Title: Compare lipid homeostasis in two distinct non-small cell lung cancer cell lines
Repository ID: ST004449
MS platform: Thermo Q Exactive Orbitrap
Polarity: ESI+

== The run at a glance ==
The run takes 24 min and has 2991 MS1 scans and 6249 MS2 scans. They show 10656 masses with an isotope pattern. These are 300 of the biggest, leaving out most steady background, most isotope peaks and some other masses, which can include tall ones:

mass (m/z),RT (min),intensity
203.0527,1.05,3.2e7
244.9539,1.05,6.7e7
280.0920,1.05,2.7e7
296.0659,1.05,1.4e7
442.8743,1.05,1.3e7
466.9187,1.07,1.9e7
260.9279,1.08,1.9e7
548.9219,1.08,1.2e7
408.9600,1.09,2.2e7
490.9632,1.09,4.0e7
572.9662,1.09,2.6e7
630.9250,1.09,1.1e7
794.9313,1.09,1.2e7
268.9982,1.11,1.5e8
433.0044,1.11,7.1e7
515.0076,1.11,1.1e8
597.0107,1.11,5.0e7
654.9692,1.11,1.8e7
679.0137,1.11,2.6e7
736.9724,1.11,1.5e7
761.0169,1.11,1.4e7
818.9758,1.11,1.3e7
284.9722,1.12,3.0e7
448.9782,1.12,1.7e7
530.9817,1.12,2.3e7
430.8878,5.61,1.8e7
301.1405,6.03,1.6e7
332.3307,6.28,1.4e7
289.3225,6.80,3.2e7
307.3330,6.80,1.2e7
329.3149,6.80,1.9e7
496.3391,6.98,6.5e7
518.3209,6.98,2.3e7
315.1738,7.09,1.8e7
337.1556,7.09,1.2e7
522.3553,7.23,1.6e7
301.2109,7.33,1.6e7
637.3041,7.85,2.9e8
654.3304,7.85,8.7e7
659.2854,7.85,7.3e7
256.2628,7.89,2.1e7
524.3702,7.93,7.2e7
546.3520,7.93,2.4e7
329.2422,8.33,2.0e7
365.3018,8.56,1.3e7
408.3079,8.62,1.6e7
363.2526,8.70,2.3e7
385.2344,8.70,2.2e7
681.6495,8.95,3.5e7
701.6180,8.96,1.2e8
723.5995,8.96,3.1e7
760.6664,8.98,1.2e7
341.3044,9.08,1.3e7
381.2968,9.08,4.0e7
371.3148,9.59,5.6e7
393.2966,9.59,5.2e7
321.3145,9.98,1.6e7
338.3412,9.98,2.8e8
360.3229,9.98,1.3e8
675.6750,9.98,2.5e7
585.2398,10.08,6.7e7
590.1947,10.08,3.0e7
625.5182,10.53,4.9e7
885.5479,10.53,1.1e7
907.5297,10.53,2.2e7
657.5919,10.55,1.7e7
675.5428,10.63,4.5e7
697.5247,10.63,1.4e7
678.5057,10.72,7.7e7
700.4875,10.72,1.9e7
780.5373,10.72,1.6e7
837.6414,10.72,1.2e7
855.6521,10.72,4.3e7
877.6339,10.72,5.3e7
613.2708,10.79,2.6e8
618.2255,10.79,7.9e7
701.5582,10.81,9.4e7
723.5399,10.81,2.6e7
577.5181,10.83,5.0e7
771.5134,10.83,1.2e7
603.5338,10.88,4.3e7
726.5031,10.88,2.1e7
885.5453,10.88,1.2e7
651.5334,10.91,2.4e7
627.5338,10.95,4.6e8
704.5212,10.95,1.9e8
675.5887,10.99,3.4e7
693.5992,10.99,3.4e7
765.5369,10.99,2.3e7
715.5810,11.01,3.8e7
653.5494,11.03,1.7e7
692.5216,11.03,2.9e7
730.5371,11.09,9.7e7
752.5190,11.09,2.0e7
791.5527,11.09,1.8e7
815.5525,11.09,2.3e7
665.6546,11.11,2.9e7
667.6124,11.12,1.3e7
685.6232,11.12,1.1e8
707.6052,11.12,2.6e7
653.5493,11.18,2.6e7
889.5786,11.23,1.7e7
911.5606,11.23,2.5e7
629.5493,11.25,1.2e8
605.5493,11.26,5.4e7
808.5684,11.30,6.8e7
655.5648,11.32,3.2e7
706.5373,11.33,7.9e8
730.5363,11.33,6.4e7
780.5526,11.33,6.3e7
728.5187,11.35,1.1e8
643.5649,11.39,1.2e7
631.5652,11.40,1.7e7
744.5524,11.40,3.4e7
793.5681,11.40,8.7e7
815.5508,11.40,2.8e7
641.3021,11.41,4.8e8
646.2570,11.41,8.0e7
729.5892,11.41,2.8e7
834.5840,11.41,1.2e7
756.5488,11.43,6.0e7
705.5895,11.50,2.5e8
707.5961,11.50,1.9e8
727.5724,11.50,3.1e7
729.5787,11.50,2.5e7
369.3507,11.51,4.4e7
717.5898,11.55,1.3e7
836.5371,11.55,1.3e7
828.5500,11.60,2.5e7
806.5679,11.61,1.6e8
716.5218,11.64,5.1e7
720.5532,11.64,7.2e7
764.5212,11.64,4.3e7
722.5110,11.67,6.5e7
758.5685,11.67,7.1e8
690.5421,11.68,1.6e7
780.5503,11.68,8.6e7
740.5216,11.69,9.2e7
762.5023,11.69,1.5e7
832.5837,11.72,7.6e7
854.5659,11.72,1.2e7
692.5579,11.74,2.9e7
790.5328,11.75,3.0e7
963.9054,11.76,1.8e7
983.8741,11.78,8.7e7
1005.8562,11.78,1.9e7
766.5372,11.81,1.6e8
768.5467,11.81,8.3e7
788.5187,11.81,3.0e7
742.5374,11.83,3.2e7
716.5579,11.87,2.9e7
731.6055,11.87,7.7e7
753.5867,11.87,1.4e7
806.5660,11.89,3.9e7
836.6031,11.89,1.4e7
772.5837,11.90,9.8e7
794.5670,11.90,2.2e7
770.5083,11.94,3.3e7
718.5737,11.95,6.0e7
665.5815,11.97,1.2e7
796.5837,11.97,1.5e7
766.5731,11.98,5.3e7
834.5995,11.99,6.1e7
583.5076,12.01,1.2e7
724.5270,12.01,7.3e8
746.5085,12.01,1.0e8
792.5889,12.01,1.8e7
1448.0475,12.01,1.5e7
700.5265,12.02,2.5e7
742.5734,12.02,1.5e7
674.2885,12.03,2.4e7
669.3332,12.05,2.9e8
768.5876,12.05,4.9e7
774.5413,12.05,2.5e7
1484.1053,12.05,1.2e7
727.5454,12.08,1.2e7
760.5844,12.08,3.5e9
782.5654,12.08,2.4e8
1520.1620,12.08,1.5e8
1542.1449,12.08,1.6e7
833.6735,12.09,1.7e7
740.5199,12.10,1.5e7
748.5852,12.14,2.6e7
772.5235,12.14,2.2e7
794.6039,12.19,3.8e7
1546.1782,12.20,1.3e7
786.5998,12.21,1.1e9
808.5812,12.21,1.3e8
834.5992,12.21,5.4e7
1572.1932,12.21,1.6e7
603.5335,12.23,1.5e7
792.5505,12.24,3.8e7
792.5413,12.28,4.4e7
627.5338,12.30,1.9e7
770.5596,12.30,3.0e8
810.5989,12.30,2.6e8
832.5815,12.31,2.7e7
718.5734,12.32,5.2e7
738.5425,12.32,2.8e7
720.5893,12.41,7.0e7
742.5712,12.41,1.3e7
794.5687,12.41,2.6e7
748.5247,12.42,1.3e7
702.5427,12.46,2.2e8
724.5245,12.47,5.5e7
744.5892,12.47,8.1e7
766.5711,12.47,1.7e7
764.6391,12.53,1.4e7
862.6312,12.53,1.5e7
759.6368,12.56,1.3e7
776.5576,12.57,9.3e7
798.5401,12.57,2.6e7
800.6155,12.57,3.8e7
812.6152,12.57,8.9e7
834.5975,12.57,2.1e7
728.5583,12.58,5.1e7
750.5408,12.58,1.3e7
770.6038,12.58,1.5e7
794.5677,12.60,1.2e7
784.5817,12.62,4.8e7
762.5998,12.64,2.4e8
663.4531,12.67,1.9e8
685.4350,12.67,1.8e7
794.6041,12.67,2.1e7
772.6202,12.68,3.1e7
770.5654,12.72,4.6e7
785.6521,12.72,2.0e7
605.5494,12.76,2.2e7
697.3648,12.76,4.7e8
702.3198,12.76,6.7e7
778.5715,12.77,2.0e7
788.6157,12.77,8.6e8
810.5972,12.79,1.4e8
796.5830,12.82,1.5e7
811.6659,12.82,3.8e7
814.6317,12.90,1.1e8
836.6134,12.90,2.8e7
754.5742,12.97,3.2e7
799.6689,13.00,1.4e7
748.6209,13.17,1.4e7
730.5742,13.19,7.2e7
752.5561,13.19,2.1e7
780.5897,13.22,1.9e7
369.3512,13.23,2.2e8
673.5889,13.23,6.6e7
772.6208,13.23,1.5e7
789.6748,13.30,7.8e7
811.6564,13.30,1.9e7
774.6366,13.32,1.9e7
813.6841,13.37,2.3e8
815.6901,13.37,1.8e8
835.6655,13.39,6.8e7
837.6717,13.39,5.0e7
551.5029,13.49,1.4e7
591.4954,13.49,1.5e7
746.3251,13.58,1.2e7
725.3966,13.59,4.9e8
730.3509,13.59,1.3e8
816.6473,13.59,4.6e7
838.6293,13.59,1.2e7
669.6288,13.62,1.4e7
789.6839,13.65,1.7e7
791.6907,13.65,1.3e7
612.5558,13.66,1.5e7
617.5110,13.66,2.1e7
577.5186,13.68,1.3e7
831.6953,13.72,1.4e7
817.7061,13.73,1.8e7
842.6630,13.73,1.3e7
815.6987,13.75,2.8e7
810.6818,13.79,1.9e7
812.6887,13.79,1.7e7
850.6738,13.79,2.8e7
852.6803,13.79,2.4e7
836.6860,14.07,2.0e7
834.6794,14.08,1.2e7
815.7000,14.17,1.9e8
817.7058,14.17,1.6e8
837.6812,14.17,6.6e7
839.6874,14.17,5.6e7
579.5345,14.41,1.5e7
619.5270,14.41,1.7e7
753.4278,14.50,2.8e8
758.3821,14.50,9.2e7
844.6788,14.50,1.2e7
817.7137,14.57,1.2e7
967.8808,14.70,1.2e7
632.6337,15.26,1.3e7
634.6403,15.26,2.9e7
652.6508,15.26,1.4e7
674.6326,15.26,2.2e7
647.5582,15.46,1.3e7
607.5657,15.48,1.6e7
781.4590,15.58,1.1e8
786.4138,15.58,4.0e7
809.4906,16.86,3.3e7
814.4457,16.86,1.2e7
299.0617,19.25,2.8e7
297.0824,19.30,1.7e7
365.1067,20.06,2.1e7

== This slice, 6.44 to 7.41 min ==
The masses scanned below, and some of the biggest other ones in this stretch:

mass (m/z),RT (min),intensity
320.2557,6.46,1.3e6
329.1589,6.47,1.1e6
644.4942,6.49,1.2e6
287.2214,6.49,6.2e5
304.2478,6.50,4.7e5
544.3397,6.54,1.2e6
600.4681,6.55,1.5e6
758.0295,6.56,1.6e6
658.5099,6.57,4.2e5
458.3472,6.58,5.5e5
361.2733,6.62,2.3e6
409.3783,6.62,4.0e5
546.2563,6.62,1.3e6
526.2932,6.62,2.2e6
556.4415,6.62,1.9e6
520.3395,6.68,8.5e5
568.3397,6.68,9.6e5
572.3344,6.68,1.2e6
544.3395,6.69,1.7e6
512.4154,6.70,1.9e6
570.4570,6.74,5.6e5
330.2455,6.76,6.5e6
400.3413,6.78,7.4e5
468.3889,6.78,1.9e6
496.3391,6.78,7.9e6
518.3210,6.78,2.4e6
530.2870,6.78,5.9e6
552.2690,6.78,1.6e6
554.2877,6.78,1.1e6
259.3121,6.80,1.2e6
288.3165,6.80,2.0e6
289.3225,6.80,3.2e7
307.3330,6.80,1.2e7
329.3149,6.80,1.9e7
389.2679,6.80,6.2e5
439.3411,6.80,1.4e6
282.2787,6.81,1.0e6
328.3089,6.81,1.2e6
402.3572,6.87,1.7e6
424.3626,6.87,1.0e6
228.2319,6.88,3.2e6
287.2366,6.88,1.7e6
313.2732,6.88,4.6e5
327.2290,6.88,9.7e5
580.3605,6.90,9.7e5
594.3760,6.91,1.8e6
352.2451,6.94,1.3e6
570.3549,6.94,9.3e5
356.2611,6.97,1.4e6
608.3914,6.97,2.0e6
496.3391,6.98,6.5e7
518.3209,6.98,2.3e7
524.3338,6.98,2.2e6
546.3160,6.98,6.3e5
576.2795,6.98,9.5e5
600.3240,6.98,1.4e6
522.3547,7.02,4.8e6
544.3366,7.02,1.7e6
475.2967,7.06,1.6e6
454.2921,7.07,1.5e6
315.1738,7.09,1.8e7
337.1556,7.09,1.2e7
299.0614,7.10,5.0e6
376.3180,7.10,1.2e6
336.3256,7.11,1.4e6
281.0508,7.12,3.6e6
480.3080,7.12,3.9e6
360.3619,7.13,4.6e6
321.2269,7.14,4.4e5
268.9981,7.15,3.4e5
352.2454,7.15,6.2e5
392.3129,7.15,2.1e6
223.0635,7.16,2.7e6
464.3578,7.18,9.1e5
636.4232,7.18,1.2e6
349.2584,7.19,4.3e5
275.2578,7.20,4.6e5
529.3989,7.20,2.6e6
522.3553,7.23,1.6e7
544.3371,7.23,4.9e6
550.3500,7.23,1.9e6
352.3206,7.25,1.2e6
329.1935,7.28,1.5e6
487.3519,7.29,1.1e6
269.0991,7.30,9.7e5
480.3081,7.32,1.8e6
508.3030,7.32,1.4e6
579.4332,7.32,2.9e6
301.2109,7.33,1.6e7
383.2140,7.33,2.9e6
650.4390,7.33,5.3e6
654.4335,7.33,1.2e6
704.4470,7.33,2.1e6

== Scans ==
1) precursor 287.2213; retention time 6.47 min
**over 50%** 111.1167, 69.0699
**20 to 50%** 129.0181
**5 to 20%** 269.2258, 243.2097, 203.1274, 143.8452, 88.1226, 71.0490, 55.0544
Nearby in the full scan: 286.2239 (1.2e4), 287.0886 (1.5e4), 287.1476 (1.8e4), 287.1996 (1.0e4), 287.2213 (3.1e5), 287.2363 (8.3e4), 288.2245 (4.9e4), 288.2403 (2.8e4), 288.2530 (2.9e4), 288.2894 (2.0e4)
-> Likely 2,2,4-Trimethyl-1,3-pentadienol diisobutyrate, CC(C)C(=O)OCC(C)(C)C(OC(=O)C(C)C)C(C)C (C16H30O4, [M+H]+).
Peaks:
- m/z 55.0544 C4H7+
- m/z 69.0699 C5H9+
- m/z 71.0490 C4H7O+ (piece *C(=O)C(C)C)
- m/z 111.1167 C8H15+
- m/z 203.1274 C10H19O4+
Structure candidates for C16H30O4 [M+H]+, most likely first:
- 2,2,4-Trimethyl-1,3-pentadienol diisobutyrate, CC(C)C(=O)OCC(C)(C)C(OC(=O)C(C)C)C(C)C (0.89)
- none of these (0.11)

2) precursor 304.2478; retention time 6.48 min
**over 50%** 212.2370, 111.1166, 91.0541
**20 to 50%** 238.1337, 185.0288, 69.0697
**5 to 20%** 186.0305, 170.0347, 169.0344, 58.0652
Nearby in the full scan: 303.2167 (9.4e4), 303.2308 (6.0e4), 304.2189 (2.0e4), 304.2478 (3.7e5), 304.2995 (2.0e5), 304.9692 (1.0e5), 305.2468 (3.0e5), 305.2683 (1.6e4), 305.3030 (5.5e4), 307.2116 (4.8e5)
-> Comes out with scan 1, and the two masses fit one molecule, C16H30O4, as [M+H]+ there and [M+NH4]+ here. The ion is then C16H34NO4+.
Peaks:
- m/z 69.0697 C5H9+
- m/z 91.0541 C7H7+
- m/z 111.1166 C8H15+
- m/z 212.2370 C14H30N+

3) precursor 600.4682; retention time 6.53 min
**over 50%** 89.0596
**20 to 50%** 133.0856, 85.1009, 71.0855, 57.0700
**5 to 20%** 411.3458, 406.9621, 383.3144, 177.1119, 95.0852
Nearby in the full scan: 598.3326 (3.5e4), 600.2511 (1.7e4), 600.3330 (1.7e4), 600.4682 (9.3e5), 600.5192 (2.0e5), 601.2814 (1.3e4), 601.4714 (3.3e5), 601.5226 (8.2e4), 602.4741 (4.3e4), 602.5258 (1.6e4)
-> Level 3: C30H62O10 | [M+NH4]+ | Polidocanol or isomer | CCCCCCCCCCCCOCCOCCOCCOCCOCCOCCOCCOCCOCCO Chain, branch and double-bond positions are not determined.
Peaks:
- m/z 57.0700 C4H9+
- m/z 71.0855 C5H11+
- m/z 85.1009 C6H13+
- m/z 89.0596 C4H9O2+
- m/z 133.0856 C6H13O3+
- m/z 177.1119 C8H17O4+

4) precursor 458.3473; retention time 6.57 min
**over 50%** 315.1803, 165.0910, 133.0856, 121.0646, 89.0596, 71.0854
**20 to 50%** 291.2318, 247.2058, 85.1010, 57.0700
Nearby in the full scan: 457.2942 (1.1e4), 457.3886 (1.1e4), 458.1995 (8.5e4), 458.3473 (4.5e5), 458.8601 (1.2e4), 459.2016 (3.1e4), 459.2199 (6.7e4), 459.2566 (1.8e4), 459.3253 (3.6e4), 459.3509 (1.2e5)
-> Ion formula C25H48NO6+; adduct and structure open. Likely class: Benzene and substituted derivatives.
Peaks:
- m/z 57.0700 C4H9+
- m/z 71.0854 C5H11+
- m/z 85.1010 C6H13+
- m/z 121.0646 C8H9O+
- m/z 165.0910 C10H13O2+
- m/z 247.2058 C17H27O+
- m/z 315.1803 C16H27O6+

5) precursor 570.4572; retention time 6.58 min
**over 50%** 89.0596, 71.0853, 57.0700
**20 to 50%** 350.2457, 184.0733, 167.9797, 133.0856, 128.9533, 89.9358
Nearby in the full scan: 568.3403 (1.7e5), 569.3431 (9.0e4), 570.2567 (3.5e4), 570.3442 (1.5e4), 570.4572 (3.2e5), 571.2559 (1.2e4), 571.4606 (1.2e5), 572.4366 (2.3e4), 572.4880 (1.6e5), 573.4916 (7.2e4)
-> Ion formula probably C29H64NO9+.
Peaks:
- m/z 57.0700 C4H9+
- m/z 71.0853 C5H11+
- m/z 89.0596 C4H9O2+
- m/z 133.0856 C6H13O3+

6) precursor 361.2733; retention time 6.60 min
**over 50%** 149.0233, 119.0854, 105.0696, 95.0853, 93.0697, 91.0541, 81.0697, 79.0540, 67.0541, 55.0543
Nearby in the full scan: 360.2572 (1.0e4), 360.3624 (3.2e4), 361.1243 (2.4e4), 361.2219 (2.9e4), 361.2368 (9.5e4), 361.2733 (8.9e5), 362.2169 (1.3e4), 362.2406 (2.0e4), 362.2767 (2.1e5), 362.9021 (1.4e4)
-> Ion formula C23H37O3+; adduct and structure open.
Peaks:
- m/z 55.0543 C4H7+
- m/z 67.0541 C5H7+
- m/z 79.0540 C6H7+
- m/z 81.0697 C6H9+
- m/z 91.0541 C7H7+
- m/z 93.0697 C7H9+
- m/z 95.0853 C7H11+
- m/z 105.0696 C8H9+
- m/z 119.0854 C9H11+
- m/z 149.0233 C8H5O3+

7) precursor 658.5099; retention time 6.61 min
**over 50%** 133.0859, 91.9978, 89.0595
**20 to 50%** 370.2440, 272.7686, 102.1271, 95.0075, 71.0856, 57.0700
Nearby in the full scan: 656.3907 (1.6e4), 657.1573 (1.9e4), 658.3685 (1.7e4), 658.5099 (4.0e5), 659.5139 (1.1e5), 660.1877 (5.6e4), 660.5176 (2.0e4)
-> Ion formula C33H72NO11+; adduct and structure open. Likely class: Organooxygen compounds.
Peaks:
- m/z 57.0700 C4H9+
- m/z 71.0856 C5H11+
- m/z 89.0595 C4H9O2+
- m/z 133.0859 C6H13O3+
- m/z 370.2440 C16H36NO8+

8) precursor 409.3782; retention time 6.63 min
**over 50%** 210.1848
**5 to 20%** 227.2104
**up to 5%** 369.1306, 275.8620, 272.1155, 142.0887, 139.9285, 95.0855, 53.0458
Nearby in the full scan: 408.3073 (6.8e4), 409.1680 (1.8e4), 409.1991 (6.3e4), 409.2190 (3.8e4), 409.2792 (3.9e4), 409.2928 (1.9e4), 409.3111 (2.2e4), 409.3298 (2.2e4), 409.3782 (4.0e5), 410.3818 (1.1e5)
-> Ion formula probably C25H49N2O2+.
Peaks:
- m/z 210.1848 C13H24NO+

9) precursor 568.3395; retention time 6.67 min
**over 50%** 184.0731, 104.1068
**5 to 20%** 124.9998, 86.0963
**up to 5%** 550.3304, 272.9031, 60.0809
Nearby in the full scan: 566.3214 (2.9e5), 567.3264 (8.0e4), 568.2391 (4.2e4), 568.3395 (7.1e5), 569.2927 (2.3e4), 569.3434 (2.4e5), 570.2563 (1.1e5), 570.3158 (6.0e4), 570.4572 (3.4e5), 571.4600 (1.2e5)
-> LPC 22:6, C30H50NO7P, [M+H]+; lysophosphatidylcholine by its class-specific fragments. The chain is known only by its carbons and double bonds.
Peaks:
- m/z 86.0963 C5H12N+
- m/z 104.1068 C5H14NO+
- m/z 124.9998 C2H6O4P+
- m/z 184.0731 C5H15NO4P+
- m/z 550.3304 C30H49NO6P+

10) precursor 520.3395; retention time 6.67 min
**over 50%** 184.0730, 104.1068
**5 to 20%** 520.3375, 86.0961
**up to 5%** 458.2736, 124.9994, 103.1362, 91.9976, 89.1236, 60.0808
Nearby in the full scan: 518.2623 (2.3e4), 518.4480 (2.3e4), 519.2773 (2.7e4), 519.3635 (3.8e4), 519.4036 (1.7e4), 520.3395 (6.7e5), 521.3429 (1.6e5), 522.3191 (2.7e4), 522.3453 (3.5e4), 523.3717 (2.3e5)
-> Level 3: LPC 18:2 | C26H50NO7P | [M+H]+. Double-bond position and branching are not determined.
Peaks:
- m/z 60.0808 C3H10N+
- m/z 86.0961 C5H12N+
- m/z 91.9976 CH2NO4+
- m/z 104.1068 C5H14NO+
- m/z 124.9994 C2H6O4P+
- m/z 184.0730 C5H15NO4P+
- m/z 520.3375 C26H51NO7P+ (precursor)

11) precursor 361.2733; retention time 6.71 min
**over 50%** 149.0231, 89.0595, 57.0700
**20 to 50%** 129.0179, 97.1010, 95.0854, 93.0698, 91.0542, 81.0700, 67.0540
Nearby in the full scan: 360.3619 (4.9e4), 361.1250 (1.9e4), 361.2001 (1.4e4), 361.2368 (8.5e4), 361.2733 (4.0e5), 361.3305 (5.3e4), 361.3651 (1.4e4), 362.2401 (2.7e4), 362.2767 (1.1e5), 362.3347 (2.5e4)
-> Ion formula C23H37O3+; adduct and structure open.
Peaks:
- m/z 57.0700 C4H9+
- m/z 67.0540 C5H7+
- m/z 81.0700 C6H9+
- m/z 91.0542 C7H7+
- m/z 93.0698 C7H9+
- m/z 95.0854 C7H11+
- m/z 97.1010 C7H13+
- m/z 149.0231 C8H5O3+

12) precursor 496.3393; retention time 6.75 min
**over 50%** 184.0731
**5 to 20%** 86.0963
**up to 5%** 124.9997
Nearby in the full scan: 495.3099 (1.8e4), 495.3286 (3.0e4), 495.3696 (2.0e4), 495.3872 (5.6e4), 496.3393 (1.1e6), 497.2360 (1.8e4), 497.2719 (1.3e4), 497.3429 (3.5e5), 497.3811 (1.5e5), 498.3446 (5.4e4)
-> Ion formula C24H51NO7P+; adduct and structure open. Likely class: Glycerophospholipids.
Peaks:
- m/z 86.0963 C5H12N+
- m/z 184.0731 C5H15NO4P+

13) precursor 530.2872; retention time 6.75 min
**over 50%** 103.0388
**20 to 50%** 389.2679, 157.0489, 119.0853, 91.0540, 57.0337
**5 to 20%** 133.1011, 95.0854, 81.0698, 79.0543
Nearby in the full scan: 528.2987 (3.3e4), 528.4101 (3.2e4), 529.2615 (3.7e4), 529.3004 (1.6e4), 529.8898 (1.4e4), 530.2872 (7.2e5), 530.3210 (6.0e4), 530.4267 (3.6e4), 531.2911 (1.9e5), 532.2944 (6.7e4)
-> Ion formula C26H45NO8P+; adduct and structure open. Likely class: Glycerophospholipids.
Peaks:
- m/z 57.0337 C3H5O+
- m/z 79.0543 C6H7+
- m/z 81.0698 C6H9+
- m/z 91.0540 C7H7+
- m/z 95.0854 C7H11+
- m/z 103.0388 C4H7O3+
- m/z 119.0853 C9H11+
- m/z 133.1011 C10H13+
- m/z 157.0489 C7H9O4+
- m/z 389.2679 C24H37O4+

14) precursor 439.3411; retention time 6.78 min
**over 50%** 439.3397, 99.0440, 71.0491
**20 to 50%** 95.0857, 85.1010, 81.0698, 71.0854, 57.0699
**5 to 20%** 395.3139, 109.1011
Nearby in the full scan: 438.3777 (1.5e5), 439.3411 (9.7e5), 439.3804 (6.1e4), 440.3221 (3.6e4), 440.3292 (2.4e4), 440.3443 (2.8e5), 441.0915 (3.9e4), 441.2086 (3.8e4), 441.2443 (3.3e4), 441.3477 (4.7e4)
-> Ion formula C26H47O5+; adduct and structure open.
Peaks:
- m/z 57.0699 C4H9+
- m/z 71.0491 C4H7O+
- m/z 71.0854 C5H11+
- m/z 81.0698 C6H9+
- m/z 85.1010 C6H13+
- m/z 95.0857 C7H11+
- m/z 99.0440 C5H7O2+
- m/z 109.1011 C8H13+
- m/z 395.3139 C24H43O4+
- m/z 439.3397 C26H47O5+ (precursor)

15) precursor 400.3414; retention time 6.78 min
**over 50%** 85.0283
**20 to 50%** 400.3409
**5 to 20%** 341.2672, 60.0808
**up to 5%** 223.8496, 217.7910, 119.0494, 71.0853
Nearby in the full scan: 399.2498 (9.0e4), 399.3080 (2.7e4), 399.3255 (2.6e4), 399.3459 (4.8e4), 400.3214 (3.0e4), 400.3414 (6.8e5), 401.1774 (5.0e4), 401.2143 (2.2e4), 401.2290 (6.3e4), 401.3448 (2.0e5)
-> Fragments are those of a acylcarnitine. Mass fits CAR 16:0, C23H45NO4, as [M+H]+. The spectrum gives chain length, not branching or attachment site.
Peaks:
- m/z 60.0808 C3H10N+
- m/z 85.0283 C4H5O2+
- m/z 341.2672 C20H37O4+
- m/z 400.3409 C23H46NO4+ (precursor)

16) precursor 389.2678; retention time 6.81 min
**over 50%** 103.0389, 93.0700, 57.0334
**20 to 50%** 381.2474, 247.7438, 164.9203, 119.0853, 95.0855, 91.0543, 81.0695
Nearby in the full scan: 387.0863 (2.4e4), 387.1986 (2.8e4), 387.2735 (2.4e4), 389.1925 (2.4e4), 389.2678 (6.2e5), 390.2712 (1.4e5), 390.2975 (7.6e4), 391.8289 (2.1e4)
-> Elutes with scan 13, which has this ion among its fragments, so it may be a piece broken off in the ion source. Without that clue: Ion formula C24H37O4+; adduct and structure open.
Peaks:
- m/z 57.0334 C3H5O+
- m/z 81.0695 C6H9+
- m/z 91.0543 C7H7+
- m/z 93.0700 C7H9+
- m/z 95.0855 C7H11+
- m/z 103.0389 C4H7O3+
- m/z 119.0853 C9H11+

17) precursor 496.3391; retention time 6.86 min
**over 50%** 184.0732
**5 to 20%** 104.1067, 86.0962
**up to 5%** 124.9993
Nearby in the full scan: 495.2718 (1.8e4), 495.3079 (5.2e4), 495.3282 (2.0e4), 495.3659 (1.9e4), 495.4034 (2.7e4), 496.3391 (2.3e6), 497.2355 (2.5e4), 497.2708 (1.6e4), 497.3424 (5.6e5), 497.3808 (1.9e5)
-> LPC 16:0, C24H50NO7P, [M+H]+; lysophosphatidylcholine by its class-specific fragments. The spectrum gives chain length, not branching or attachment site.
Peaks:
- m/z 86.0962 C5H12N+
- m/z 104.1067 C5H14NO+
- m/z 184.0732 C5H15NO4P+

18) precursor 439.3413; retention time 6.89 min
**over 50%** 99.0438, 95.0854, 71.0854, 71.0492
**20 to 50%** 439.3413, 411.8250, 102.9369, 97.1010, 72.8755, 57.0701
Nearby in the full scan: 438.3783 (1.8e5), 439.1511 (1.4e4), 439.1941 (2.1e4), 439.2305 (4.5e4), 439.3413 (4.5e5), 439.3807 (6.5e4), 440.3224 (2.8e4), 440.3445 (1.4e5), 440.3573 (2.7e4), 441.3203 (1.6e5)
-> Ion formula C26H47O5+; adduct and structure open.
Peaks:
- m/z 57.0701 C4H9+
- m/z 71.0492 C4H7O+
- m/z 71.0854 C5H11+
- m/z 95.0854 C7H11+
- m/z 97.1010 C7H13+
- m/z 99.0438 C5H7O2+
- m/z 439.3413 C26H47O5+ (precursor)

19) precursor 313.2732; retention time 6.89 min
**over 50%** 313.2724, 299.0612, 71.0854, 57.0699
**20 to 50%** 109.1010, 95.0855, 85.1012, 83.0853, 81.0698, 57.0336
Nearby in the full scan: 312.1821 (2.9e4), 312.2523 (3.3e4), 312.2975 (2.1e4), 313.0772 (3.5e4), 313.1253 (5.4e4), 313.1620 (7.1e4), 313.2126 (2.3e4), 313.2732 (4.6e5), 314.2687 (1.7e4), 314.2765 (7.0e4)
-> Probably MG 16:0, C19H38O4, as [M+H-H2O]+.
Peaks:
- m/z 57.0336 C3H5O+
- m/z 57.0699 C4H9+
- m/z 71.0854 C5H11+
- m/z 81.0698 C6H9+
- m/z 83.0853 C6H11+
- m/z 85.1012 C6H13+
- m/z 95.0855 C7H11+
- m/z 109.1010 C8H13+
- m/z 313.2724 C19H37O3+ (precursor)

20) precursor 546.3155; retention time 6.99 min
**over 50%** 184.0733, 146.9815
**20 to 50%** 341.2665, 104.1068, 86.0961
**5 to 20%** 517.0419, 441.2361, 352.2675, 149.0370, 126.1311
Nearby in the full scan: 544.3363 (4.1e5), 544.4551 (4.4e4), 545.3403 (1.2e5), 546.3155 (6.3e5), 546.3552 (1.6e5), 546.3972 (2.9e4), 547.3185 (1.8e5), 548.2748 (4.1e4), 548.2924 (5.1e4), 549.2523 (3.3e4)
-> Probably PC 17:0, C25H50NO8P, as [M+Na]+. This ion alone may not settle the call.
Peaks:
- m/z 86.0961 C5H12N+
- m/z 104.1068 C5H14NO+
- m/z 146.9815 C2H5NaO4P+
- m/z 341.2665 C18H38NaO4+
- m/z 441.2361 C21H39NaO6P+

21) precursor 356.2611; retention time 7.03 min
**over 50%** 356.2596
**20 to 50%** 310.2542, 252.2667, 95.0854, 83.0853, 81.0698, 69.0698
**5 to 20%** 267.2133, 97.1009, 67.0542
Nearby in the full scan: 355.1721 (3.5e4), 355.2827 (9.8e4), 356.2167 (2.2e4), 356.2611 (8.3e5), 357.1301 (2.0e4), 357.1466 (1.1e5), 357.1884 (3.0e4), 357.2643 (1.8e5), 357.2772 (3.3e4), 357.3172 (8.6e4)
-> Ion formula probably C20H38NO2S+.
Peaks:
- m/z 67.0542 C5H7+
- m/z 69.0698 C5H9+
- m/z 81.0698 C6H9+
- m/z 83.0853 C6H11+
- m/z 95.0854 C7H11+
- m/z 97.1009 C7H13+
- m/z 267.2133 C17H31S+
- m/z 356.2596 C20H38NO2S+ (precursor)
Structure candidates for C20H37NO2S [M+H]+, most likely first:
- CCCCCCCCC=CCCCCCCC1NC(C(=O)O)CS1 (in silico) (0.20)
- none of these (0.80)

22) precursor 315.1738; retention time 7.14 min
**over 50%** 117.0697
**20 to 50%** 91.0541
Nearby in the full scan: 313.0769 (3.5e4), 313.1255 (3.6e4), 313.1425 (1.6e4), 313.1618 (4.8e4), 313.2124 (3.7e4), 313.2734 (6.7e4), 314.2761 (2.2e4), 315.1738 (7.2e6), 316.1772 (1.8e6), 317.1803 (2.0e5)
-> Ion formula probably C23H23O+.
Peaks:
- m/z 91.0541 C7H7+
- m/z 117.0697 C9H9+

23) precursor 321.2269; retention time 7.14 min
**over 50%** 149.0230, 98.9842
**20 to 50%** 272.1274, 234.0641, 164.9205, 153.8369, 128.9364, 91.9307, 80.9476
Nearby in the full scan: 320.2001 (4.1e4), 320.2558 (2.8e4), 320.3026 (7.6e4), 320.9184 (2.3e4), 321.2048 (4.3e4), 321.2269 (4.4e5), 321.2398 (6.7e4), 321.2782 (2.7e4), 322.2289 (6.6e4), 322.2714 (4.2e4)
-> Ion formula probably C16H33O6+. Some main peaks are unassigned, so the spectrum may be mixed.

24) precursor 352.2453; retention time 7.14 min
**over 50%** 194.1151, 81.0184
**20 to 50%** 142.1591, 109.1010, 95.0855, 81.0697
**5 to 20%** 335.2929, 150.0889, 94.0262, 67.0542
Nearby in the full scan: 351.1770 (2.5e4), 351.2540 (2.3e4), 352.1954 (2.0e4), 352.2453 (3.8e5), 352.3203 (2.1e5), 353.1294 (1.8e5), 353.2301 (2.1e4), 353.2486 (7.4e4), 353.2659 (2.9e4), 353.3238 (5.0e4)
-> Ion C18H35NNaO4+, likely [M+Na]+ of C18H35NO4; structure open. A better scan would help confirm this.
Peaks:
- m/z 67.0542 C5H7+
- m/z 81.0697 C6H9+
- m/z 94.0262 C3H5NNaO+
- m/z 95.0855 C7H11+
- m/z 109.1010 C8H13+
- m/z 142.1591 C9H20N+
- m/z 150.0889 C7H13NNaO+
- m/z 194.1151 C9H17NNaO2+
Structure candidates for C18H35NO4 [M+Na]+, most likely first:
- CCCCCCCCC1OOC(CCCCCCCC(N)=O)O1 (in silico) (0.14)
- none of these (0.86)

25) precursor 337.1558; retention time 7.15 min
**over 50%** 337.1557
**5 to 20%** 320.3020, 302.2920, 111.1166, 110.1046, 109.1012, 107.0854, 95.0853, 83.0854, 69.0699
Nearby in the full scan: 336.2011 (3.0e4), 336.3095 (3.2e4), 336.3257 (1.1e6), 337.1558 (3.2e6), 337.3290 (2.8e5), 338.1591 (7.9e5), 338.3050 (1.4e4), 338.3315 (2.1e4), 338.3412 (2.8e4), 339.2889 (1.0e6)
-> Ion formula probably C23H22NaO+. This ion alone may not settle the call.
Peaks:
- m/z 69.0699 C5H9+
- m/z 83.0854 C6H11+
- m/z 95.0853 C7H11+
- m/z 107.0854 C8H11+
- m/z 109.1012 C8H13+
- m/z 111.1166 C8H15+
- m/z 337.1557 C23H22NaO+ (precursor)

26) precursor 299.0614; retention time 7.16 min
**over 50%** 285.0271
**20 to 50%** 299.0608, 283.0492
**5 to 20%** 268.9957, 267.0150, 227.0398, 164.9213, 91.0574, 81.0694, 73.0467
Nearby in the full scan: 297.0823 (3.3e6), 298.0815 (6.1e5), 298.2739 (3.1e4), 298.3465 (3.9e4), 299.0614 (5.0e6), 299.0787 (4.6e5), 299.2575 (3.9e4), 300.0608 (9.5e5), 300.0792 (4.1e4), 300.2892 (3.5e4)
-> Low-mass fragments fit 81.0694 C6H9+.

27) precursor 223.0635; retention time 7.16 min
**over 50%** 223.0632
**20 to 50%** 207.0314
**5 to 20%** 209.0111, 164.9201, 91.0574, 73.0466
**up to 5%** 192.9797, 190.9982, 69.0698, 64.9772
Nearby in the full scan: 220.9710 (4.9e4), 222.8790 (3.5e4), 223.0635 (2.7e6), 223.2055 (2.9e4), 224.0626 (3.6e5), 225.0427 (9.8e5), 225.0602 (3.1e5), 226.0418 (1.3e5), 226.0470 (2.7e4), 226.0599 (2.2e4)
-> Reads as siloxane background ion.

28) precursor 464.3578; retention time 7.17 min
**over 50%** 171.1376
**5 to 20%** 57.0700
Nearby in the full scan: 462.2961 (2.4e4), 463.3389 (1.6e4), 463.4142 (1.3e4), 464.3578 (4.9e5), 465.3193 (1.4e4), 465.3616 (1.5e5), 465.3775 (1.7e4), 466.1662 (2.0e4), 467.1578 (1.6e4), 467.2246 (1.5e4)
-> [M+NH4]+ of C24H46O7; best candidate, uncertain: Tetraethylene glycol di(2-ethylhexanoate), CCCCC(CC)C(=O)OCCOCCOCCOCCOC(=O)C(CC)CCCC.
Peaks:
- m/z 57.0700 C4H9+
- m/z 171.1376 C10H19O2+
Structure candidates for C24H46O7 [M+NH4]+, most likely first:
- Tetraethylene glycol di(2-ethylhexanoate), CCCCC(CC)C(=O)OCCOCCOCCOCCOC(=O)C(CC)CCCC (0.51)
- CC(C)CCCCC(=O)OCCOCCOCCOCCOC(=O)CCCCC(C)C (0.10)
- CCCCCCCC(=O)OCCOCCOCCOCCOC(=O)C(CC)CCCC (0.10)
- 2-[2-[2-(2-octanoyloxyethoxy)ethoxy]ethoxy]ethyl octanoate, CCCCCCCC(=O)OCCOCCOCCOCCOC(=O)CCCCCCC (0.06)
- none of these (0.23)

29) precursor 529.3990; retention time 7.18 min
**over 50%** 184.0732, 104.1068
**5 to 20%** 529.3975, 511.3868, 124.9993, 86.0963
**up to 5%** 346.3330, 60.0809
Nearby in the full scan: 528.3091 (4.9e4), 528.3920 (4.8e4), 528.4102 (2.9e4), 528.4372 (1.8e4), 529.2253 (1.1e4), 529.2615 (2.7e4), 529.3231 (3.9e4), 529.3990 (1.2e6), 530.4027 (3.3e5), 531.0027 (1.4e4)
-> Formula candidates: C32H53N2O4+, score 0.82; C25H58N2O7P+, score 0.16. Top candidate: [M+H]+ of C32H52N2O4. Assuming C32H53N2O4+: peaks explained: 511.3868 C32H51N2O3+, 104.1068 C5H14NO+, 86.0963 C5H12N+.

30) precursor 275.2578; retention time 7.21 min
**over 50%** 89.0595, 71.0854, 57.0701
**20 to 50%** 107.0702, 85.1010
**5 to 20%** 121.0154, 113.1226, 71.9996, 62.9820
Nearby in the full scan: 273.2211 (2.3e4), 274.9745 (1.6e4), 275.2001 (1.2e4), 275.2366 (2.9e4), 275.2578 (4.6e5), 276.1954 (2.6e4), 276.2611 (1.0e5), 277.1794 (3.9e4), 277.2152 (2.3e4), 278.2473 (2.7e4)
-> [M+H]+ of C16H34O3; probably 2-(2-dodecoxyethoxy)ethanol, CCCCCCCCCCCCOCCOCCO or a near isomer. Likely class: Organooxygen compounds.
Peaks:
- m/z 57.0701 C4H9+
- m/z 71.0854 C5H11+
- m/z 85.1010 C6H13+
- m/z 107.0702 C4H11O3+

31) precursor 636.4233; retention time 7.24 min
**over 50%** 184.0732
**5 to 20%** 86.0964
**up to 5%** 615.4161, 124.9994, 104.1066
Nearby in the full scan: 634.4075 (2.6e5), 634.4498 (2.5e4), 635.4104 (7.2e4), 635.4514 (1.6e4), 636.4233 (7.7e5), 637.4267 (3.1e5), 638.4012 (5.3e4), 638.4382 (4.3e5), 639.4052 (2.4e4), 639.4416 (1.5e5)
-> Ion C32H63NO9P+, likely [M+H]+ of C32H62NO9P; structure open. Likely class: Glycerophospholipids.
Peaks:
- m/z 86.0964 C5H12N+
- m/z 184.0732 C5H15NO4P+

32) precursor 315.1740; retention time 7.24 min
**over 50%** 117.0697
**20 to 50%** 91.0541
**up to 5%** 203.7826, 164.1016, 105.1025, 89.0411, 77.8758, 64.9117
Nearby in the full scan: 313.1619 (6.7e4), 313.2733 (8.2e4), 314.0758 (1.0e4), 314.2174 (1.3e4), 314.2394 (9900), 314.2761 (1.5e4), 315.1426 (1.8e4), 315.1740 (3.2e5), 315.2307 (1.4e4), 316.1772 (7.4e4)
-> Ion formula probably C23H23O+. A better scan would help confirm this.
Peaks:
- m/z 91.0541 C7H7+
- m/z 117.0697 C9H9+

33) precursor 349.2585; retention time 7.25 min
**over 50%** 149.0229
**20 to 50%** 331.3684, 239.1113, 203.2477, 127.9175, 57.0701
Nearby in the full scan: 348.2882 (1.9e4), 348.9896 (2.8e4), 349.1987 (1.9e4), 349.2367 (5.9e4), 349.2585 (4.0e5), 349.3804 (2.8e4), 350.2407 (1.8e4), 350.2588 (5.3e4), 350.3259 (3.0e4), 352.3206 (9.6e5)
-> Ion formula probably C18H37O6+.

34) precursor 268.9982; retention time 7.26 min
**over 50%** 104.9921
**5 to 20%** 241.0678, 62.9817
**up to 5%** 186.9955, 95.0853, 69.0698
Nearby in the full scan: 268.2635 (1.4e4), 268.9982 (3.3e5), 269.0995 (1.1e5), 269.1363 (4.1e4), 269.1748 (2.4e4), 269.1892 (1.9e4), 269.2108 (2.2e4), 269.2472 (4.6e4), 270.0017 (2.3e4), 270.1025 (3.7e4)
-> Likely salt cluster ion: C6H9O6Na4+.

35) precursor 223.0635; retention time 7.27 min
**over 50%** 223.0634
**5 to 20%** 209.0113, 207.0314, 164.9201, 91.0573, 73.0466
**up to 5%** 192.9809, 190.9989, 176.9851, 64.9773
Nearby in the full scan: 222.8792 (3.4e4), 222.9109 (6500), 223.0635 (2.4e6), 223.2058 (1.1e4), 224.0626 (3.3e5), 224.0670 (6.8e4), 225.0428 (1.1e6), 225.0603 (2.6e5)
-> Reads as siloxane background ion.

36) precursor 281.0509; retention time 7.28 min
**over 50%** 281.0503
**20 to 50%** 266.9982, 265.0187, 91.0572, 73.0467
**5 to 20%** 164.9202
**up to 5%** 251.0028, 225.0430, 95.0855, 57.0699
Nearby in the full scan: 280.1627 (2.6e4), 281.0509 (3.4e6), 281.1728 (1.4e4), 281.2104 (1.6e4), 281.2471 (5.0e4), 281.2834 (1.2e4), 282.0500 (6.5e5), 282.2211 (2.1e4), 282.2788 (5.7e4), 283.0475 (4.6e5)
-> Reads as siloxane background ion.

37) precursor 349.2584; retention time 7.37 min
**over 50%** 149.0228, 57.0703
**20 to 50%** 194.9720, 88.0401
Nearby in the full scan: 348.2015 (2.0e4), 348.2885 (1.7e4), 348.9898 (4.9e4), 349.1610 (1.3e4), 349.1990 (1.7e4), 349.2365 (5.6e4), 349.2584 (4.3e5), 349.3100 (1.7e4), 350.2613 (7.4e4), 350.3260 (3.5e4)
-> Ion formula C18H37O6+; adduct and structure open.

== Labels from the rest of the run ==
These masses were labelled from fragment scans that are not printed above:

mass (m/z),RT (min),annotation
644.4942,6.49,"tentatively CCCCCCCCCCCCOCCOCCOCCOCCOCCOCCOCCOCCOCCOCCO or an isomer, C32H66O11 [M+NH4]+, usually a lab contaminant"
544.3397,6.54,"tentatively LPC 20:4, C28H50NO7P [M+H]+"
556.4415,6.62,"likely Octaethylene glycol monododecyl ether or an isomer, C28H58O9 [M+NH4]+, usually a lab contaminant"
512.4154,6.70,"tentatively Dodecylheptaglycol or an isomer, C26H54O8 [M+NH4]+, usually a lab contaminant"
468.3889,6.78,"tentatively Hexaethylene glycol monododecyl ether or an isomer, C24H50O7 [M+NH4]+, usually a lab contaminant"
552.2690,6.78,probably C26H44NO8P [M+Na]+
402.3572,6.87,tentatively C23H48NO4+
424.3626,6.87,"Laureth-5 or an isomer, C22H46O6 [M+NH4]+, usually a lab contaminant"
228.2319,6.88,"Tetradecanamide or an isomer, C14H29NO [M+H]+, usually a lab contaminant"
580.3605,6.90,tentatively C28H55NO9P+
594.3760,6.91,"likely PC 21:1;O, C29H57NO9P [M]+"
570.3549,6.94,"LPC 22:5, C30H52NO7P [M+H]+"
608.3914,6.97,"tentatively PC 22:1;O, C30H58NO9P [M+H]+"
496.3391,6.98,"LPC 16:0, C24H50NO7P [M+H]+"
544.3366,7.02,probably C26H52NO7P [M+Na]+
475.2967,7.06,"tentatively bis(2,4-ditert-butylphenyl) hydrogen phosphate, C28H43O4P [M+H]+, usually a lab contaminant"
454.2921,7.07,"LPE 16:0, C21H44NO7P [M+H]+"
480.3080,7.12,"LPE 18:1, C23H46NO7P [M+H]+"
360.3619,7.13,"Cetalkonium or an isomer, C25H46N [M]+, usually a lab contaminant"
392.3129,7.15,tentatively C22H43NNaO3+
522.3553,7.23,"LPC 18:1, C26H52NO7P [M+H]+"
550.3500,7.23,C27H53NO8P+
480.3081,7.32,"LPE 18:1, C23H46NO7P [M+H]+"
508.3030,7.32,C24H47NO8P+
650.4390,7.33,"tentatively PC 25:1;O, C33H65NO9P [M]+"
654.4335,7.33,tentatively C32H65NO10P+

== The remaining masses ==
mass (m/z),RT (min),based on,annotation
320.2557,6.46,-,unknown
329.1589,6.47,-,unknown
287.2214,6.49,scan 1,"likely 2,2,4-Trimethyl-1,3-pentadienol diisobutyrate, C16H30O4 [M+H]+, usually a lab contaminant"
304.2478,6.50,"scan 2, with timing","probably [M+NH4]+ of the molecule that gives 287.2214 (C16H30O4), usually a lab contaminant"
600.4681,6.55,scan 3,"tentatively Polidocanol or an isomer, C30H62O10 [M+NH4]+, usually a lab contaminant"
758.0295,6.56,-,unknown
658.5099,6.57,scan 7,C33H72NO11+
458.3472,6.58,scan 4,C25H48NO6+
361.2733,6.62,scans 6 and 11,C23H37O3+
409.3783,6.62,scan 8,tentatively C25H49N2O2+
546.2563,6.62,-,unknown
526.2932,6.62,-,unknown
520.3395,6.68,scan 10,"LPC 18:2, C26H50NO7P [M+H]+"
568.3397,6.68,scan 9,"LPC 22:6, C30H50NO7P [M+H]+"
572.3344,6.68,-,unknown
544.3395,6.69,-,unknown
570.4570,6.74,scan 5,tentatively C29H64NO9+
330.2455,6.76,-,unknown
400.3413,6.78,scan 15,"CAR 16:0, C23H45NO4 [M+H]+"
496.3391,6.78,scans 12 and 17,"LPC 16:0, C24H50NO7P [M+H]+"
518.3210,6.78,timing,probably [M+Na]+ of the molecule that gives 496.3391 (LPC 16:0)
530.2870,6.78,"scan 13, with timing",probably [M+H]+ of the molecule that gives 552.2690 (C26H44NO8P)
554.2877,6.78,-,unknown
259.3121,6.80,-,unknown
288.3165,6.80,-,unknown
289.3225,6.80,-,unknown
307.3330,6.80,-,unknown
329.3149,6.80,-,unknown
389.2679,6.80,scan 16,C24H37O4+
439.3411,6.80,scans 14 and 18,C26H47O5+
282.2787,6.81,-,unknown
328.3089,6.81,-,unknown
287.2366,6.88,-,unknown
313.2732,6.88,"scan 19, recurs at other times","likely MG 16:0, C19H38O4 [M+H-H2O]+ (perhaps background, or a peak's tail)"
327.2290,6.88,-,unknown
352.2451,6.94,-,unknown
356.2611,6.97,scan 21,tentatively C20H38NO2S+
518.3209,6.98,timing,probably [M+Na]+ of the molecule that gives 496.3391 (LPC 16:0)
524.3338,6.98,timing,probably [M+H]+ of the molecule that gives 546.3160 (likely PC 17:0)
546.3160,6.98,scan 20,"likely PC 17:0, C25H50NO8P [M+Na]+"
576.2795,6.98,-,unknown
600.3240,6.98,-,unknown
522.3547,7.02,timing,probably [M+H]+ of the molecule that gives 544.3366 (C26H52NO7P)
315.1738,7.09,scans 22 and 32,tentatively C23H23O+
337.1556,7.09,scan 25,tentatively C23H22NaO+
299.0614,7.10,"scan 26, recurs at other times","unknown (perhaps background, or a peak's tail)"
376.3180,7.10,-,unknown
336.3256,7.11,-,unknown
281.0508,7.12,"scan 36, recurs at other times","probably a siloxane background ion (perhaps background, or a peak's tail)"
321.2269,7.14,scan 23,tentatively C16H33O6+ (the spectrum may be mixed)
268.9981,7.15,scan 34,probably a salt cluster ion
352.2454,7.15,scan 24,probably C18H35NO4 [M+Na]+
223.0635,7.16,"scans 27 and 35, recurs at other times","probably a siloxane background ion (perhaps background, or a peak's tail)"
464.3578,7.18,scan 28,"tentatively Tetraethylene glycol di(2-ethylhexanoate), C24H46O7 [M+NH4]+, usually a lab contaminant"
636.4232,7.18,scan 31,probably C32H62NO9P [M+H]+
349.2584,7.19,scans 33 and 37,tentatively C18H37O6+
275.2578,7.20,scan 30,"likely 2-(2-dodecoxyethoxy)ethanol or an isomer, C16H34O3 [M+H]+, usually a lab contaminant"
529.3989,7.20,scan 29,unknown
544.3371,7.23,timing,probably [M+Na]+ of the molecule that gives 522.3553 (LPC 18:1)
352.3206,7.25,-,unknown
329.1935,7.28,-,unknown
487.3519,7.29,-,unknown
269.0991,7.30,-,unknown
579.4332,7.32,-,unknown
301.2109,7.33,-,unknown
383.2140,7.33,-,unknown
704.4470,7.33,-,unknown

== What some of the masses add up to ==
- At 6.49 min, 2 masses probably come from one molecule, likely 2,2,4-Trimethyl-1,3-pentadienol diisobutyrate (C16H30O4), usually a lab contaminant: 287.2214 [M+H]+ and 304.2478 [M+NH4]+.
- At 6.78 min, 2 masses probably come from one molecule, LPC 16:0 (C24H50NO7P): 496.3391 [M+H]+ and 518.3210 [M+Na]+.
- At 6.78 min, 2 masses probably come from one molecule, C26H44NO8P: 552.2690 [M+Na]+ and 530.2870 [M+H]+.
- At 6.98 min, 2 masses probably come from one molecule, likely PC 17:0 (C25H50NO8P): 546.3160 [M+Na]+ and 524.3338 [M+H]+.
- At 6.98 min, 2 masses probably come from one molecule, LPC 16:0 (C24H50NO7P): 496.3391 [M+H]+ and 518.3209 [M+Na]+.
- At 7.02 min, 2 masses probably come from one molecule, C26H52NO7P: 544.3366 [M+Na]+ and 522.3547 [M+H]+.
- At 7.23 min, 2 masses probably come from one molecule, LPC 18:1 (C26H52NO7P): 522.3553 [M+H]+ and 544.3371 [M+Na]+.